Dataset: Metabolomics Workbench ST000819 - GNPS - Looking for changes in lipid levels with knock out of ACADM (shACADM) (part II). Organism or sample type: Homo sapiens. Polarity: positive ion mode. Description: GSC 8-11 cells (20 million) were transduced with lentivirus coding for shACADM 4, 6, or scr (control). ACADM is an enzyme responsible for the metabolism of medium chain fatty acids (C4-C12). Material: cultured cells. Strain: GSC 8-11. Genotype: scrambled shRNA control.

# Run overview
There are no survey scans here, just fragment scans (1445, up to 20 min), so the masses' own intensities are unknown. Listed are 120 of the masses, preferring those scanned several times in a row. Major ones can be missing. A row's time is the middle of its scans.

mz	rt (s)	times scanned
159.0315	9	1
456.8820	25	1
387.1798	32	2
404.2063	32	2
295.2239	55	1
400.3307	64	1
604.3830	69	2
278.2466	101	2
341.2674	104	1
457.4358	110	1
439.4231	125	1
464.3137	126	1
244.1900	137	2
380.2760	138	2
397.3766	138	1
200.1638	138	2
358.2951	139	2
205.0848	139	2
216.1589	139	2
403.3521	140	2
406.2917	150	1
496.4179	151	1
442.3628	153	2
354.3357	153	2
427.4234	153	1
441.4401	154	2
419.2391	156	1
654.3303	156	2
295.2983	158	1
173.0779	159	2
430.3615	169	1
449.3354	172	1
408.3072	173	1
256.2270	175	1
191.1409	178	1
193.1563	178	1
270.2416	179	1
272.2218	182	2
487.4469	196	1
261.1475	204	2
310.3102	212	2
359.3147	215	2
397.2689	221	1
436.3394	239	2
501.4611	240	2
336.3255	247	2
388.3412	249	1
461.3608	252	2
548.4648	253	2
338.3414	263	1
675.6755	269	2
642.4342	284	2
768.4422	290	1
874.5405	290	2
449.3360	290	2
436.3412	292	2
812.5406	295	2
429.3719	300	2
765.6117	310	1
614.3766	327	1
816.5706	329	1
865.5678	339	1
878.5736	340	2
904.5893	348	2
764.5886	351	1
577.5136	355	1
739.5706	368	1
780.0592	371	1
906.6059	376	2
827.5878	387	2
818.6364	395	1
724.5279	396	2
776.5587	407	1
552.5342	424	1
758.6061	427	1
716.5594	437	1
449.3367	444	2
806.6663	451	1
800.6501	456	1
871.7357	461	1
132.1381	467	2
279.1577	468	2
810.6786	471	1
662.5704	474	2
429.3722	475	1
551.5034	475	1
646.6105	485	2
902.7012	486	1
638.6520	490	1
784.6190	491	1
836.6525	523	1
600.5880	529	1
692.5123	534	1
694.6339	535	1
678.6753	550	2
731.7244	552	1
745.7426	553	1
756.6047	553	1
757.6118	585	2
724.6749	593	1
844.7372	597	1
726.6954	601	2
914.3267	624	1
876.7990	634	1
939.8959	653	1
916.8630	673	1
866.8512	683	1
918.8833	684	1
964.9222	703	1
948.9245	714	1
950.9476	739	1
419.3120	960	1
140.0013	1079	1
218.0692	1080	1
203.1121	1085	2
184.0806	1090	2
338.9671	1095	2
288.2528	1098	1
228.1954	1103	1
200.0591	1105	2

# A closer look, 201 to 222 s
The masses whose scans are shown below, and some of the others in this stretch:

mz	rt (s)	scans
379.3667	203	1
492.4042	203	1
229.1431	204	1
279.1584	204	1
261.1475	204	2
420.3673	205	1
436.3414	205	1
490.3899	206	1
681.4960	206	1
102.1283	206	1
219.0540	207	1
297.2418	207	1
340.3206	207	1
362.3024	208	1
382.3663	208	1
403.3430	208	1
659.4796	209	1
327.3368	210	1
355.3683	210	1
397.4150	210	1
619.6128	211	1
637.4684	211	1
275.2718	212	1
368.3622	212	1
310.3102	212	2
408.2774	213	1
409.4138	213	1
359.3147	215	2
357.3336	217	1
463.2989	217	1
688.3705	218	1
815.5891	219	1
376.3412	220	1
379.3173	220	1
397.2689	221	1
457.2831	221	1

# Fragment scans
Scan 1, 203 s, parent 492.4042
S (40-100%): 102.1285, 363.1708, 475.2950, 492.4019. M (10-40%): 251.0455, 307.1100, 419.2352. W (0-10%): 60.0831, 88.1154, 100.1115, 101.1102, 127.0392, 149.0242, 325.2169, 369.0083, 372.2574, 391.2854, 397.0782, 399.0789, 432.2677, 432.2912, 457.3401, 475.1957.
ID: Ion formula probably C30H54NO4+. This spectrum alone may not be enough to confirm it.

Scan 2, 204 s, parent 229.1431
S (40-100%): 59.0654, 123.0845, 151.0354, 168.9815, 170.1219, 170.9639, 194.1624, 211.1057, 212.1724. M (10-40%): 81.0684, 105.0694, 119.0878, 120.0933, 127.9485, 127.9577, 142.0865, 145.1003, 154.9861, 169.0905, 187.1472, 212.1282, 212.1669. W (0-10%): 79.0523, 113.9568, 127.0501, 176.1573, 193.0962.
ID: Ion formula probably C12H21O4+. A better scan would help confirm this. Much of the strong signal is not assigned to this ion.

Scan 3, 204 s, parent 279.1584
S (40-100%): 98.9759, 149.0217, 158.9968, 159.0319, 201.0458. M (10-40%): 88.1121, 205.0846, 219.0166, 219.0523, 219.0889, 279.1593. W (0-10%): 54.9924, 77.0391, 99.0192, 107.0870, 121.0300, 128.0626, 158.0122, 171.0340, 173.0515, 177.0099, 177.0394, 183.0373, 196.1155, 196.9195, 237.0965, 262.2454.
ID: Ion formula probably C16H23O4+. May be an in-source fragment. Much of the strong signal is not assigned to this ion.

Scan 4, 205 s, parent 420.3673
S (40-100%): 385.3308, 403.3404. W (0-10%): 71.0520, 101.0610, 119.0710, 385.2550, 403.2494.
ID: C23H50NO5+; most likely C23H46O5 as [M+NH4]+. No structure assigned.
Peak assignments:
403.3404: C23H47O5+ (loss of NH3)
385.3308: C23H45O4+ (loss of H2O + NH3)
Possible structures for C23H46O5 [M+NH4]+ (probability):
[3-hydroxy-2,2-bis(hydroxymethyl)propyl] octadecanoate, CCCCCCCCCCCCCCCCCC(=O)OCC(CO)(CO)CO: 7%
CC(C)CCCCCCCCCCCCCCC(=O)OCC(CO)(CO)CO: 5%
not listed: 88%

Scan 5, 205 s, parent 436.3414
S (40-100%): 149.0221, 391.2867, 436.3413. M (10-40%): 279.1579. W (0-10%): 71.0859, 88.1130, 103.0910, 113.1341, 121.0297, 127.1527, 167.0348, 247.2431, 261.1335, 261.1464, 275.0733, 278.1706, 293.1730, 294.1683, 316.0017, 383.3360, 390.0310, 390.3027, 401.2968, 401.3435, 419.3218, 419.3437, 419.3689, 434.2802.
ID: C26H46NO4+; most likely C26H42O4 as [M+NH4]+. No structure assigned. Class: Benzene and substituted derivatives.
Peak assignments:
436.3413: C26H46NO4+ (precursor)
391.2867: C24H39O4+ (loss of C2H7N)
279.1579: C16H23O4+
167.0348: C8H7O4+
149.0221: C8H5O3+
71.0859: C5H11+

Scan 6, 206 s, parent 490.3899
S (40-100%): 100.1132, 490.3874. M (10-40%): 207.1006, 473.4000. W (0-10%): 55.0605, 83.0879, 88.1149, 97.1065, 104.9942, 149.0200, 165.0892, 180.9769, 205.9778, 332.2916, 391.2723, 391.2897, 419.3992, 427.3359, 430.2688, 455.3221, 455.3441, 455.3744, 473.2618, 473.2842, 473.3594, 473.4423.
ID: Ion formula probably C30H52NO4+. A better scan would help confirm this.

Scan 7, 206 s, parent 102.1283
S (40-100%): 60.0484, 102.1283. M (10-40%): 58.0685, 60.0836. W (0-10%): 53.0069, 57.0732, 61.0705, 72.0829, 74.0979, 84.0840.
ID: Ion formula probably C6H16N+. Much of the strong signal is not assigned to this ion.

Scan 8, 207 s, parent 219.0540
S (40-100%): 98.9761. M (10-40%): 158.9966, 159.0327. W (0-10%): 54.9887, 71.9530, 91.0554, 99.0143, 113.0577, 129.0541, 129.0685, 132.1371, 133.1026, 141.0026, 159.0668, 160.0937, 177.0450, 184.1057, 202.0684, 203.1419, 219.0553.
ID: Reads as metal adduct ion.

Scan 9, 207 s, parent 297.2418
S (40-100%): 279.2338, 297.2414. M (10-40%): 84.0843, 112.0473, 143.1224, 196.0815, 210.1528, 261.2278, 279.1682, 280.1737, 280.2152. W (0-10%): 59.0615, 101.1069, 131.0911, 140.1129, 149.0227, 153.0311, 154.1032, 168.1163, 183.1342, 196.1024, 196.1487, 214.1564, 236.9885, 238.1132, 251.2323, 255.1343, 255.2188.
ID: Composition C18H33O3+; not identified further.

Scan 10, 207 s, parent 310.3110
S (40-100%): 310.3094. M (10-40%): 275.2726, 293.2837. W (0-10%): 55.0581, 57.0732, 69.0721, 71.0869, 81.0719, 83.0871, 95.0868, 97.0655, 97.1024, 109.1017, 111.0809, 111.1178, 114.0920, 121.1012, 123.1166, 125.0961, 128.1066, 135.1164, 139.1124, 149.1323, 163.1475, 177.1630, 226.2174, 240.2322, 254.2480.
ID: Composition C20H40NO+; not identified further. Class: Fatty Acyls.
Peak assignments:
310.3094: C20H40NO+ (precursor)
293.2837: C20H37O+ (loss of NH3)
275.2726: C20H35+ (loss of H2O + NH3)
254.2480: C16H32NO+ (loss of C4H8)
240.2322: C15H30NO+ (loss of C5H10)
226.2174: C14H28NO+ (loss of C6H12)
163.1475: C12H19+
149.1323: C11H17+
139.1124: C9H15O+
135.1164: C10H15+
128.1066: C7H14NO+
125.0961: C8H13O+
123.1166: C9H15+
121.1012: C9H13+
114.0920: C6H12NO+
111.1178: C8H15+
111.0809: C7H11O+
109.1017: C8H13+
97.0655: C6H9O+

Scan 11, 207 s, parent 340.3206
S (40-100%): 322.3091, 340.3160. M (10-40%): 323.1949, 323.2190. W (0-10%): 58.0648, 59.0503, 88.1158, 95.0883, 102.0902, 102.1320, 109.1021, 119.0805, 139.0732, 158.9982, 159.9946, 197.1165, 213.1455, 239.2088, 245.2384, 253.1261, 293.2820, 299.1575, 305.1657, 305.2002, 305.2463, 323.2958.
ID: Precursor loses H2O to 322.3091. Formula candidates: C21H42NO2+, score 0.93. If right, neutral C21H41NO2, [M+H]+. Assuming C21H42NO2+: assigned ions: 323.2958 C21H39O2+, 322.3091 C21H40NO+, 293.2820 C20H37O+, 109.1021 C8H13+, 102.0902 C5H12NO+. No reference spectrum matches.

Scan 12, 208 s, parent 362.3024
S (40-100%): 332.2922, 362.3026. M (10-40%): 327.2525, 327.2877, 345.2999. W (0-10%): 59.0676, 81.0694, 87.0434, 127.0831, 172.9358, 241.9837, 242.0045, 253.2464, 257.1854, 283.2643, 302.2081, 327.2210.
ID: C21H41NNaO2+; most likely C21H41NO2 as [M+Na]+. No structure assigned. Another ion of the same compound would help confirm this.
Peak assignments:
362.3026: C21H41NNaO2+ (precursor)
332.2922: C20H39NNaO+ (loss of CH2O)
283.2643: C18H35O2+ (loss of C3H6NNa)

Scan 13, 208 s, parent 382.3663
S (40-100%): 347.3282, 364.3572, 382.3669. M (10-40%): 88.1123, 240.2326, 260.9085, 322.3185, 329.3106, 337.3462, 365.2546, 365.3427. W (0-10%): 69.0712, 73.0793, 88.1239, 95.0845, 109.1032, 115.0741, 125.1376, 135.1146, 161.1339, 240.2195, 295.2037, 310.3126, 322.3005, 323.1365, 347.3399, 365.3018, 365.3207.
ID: Composition C24H48NO2+; not identified further.
Peak assignments:
382.3669: C24H48NO2+ (precursor)
365.3427: C24H45O2+ (loss of NH3)
364.3572: C24H46NO+ (loss of H2O)
347.3282: C24H43O+ (loss of H2O + NH3)
337.3462: C23H45O+ (loss of CH3NO)
240.2326: C15H30NO+
115.0741: C6H11O2+
95.0845: C7H11+

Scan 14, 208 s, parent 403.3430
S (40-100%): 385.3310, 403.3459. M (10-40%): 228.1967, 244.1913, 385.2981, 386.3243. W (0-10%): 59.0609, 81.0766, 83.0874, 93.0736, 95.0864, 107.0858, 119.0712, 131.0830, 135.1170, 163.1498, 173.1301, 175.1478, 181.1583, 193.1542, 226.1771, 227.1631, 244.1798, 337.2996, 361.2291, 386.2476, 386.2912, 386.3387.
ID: Elutes with scan 4, and the two masses fit one molecule, C23H46O5, as [M+NH4]+ there and [M+H]+ here. Going by this scan only: Ion formula probably C24H43N4O+. A better scan would help confirm this.
Peak assignments:
403.3459: C24H43N4O+ (precursor)
385.3310: C24H41N4+ (loss of H2O)
244.1913: C16H24N2+•
181.1583: C12H21O+
107.0858: C8H11+
95.0864: C7H11+

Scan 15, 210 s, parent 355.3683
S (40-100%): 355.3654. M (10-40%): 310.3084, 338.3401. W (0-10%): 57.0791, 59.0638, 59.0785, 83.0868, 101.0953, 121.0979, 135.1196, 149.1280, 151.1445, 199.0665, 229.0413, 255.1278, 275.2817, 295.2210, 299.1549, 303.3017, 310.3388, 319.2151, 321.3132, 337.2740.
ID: Ion formula probably C22H47N2O+. A better scan would help confirm this.
Peak assignments:
355.3654: C22H47N2O+ (precursor)
338.3401: C22H44NO+ (loss of NH3)
310.3084: C20H40NO+ (loss of C2H7N)
101.0953: C6H13O+
Possible structures for C22H46N2O [M+H]+ (probability):
N-[2-(dimethylamino)ethyl]octadecanamide, CCCCCCCCCCCCCCCCCC(=O)NCCN(C)C: 24%
N-[2-(dimethylamino)ethyl]-16-methylheptadecanamide, CC(C)CCCCCCCCCCCCCCC(=O)NCCN(C)C: 7%
N-[3-(dimethylamino)propyl]heptadecanamide, CCCCCCCCCCCCCCCCC(=O)NCCCN(C)C: 3%
not listed: 66%

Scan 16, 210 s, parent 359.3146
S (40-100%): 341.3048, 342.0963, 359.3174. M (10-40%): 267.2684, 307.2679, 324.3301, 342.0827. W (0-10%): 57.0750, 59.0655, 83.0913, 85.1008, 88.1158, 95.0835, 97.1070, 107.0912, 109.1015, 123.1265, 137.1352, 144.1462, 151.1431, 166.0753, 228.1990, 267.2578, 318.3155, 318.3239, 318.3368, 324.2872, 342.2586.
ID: Tentatively the lipid MG 18:0 (C21H42O4, [M+H]+).

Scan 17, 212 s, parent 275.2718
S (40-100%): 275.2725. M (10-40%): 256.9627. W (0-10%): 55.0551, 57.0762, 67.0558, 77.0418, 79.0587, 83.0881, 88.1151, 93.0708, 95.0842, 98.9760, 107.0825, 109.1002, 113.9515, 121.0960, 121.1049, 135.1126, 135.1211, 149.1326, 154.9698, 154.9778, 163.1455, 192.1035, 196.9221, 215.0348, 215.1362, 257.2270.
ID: Ion formula probably C20H35+.

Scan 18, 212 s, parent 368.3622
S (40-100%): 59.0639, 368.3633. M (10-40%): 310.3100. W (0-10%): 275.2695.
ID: Composition C22H46N3O+; not identified further. Another ion of the same compound would help confirm this. Much of the strong signal is not assigned to this ion.

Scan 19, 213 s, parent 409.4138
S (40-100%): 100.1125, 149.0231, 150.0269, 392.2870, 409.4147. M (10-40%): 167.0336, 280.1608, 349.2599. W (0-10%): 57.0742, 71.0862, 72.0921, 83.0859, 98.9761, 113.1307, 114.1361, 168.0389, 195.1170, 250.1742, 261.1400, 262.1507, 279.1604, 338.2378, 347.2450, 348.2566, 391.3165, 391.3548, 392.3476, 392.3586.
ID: Small ions: 168.0389 C6H6N3O3+, 100.1125 C6H14N+. No formula scored well. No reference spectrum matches.

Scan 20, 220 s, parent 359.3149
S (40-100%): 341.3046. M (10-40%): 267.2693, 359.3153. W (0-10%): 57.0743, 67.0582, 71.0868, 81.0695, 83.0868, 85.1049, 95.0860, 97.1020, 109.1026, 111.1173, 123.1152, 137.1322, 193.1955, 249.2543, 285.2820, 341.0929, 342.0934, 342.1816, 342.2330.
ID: Likely the lipid MG 18:0 (C21H42O4, [M+H]+).
Peak assignments:
359.3153: C21H43O4+ (precursor)
341.3046: C21H41O3+ (loss of H2O)
267.2693: C18H35O+ (loss of C3H8O3)
95.0860: C7H11+

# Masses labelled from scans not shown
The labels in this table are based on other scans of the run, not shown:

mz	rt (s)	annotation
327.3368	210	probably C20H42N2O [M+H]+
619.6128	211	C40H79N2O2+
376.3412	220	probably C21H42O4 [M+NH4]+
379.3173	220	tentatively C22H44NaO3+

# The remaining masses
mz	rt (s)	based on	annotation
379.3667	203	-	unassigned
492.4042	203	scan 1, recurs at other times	tentatively C30H54NO4+ (perhaps background, or a peak's tail)
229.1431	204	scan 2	tentatively C12H21O4+ (the spectrum may be mixed)
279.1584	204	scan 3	tentatively C16H23O4+ (the spectrum may be mixed)
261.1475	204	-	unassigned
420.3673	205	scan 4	probably C23H46O5 [M+NH4]+
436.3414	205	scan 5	probably C26H42O4 [M+NH4]+
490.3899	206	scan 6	tentatively C30H52NO4+
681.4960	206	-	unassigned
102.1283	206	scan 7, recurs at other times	tentatively C6H16N+ (the spectrum may be mixed) (perhaps background, or a peak's tail)
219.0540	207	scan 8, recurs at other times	probably a metal adduct ion (perhaps background, or a peak's tail)
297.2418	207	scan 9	probably C18H33O3+
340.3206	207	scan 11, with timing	probably [M+H]+ of the molecule that gives 362.3024 (C21H41NO2)
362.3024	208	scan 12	probably C21H41NO2 [M+Na]+
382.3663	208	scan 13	C24H48NO2+
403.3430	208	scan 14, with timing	tentatively C24H43N4O+, though it may just be [M+H]+ of the molecule that gives 420.3673 (C23H46O5)
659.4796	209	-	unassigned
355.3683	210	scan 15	tentatively C22H47N2O+
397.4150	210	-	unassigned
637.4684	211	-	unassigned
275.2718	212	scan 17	tentatively C20H35+
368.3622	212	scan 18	probably C22H46N3O+ (the spectrum may be mixed)
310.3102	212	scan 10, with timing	probably [M+H-NH3]+ of the molecule that gives 327.3368 (C20H42N2O)
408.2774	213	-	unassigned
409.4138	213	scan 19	unassigned
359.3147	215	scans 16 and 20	likely MG 18:0, C21H42O4 [M+H]+
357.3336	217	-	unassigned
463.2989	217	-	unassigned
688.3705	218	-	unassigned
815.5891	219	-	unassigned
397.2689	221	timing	probably [M+K]+ of the molecule that gives 376.3412 (C21H42O4)
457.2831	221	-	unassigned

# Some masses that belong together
- At 208 s, 2 masses probably come from one molecule, C21H41NO2: 362.3024 [M+Na]+ and 340.3206 [M+H]+.
- At 210 s, 2 masses probably come from one molecule, C20H42N2O: 327.3368 [M+H]+ and 310.3102 [M+H-NH3]+.
- At 220 s, 2 masses probably come from one molecule, C21H42O4: 376.3412 [M+NH4]+ and 397.2689 [M+K]+.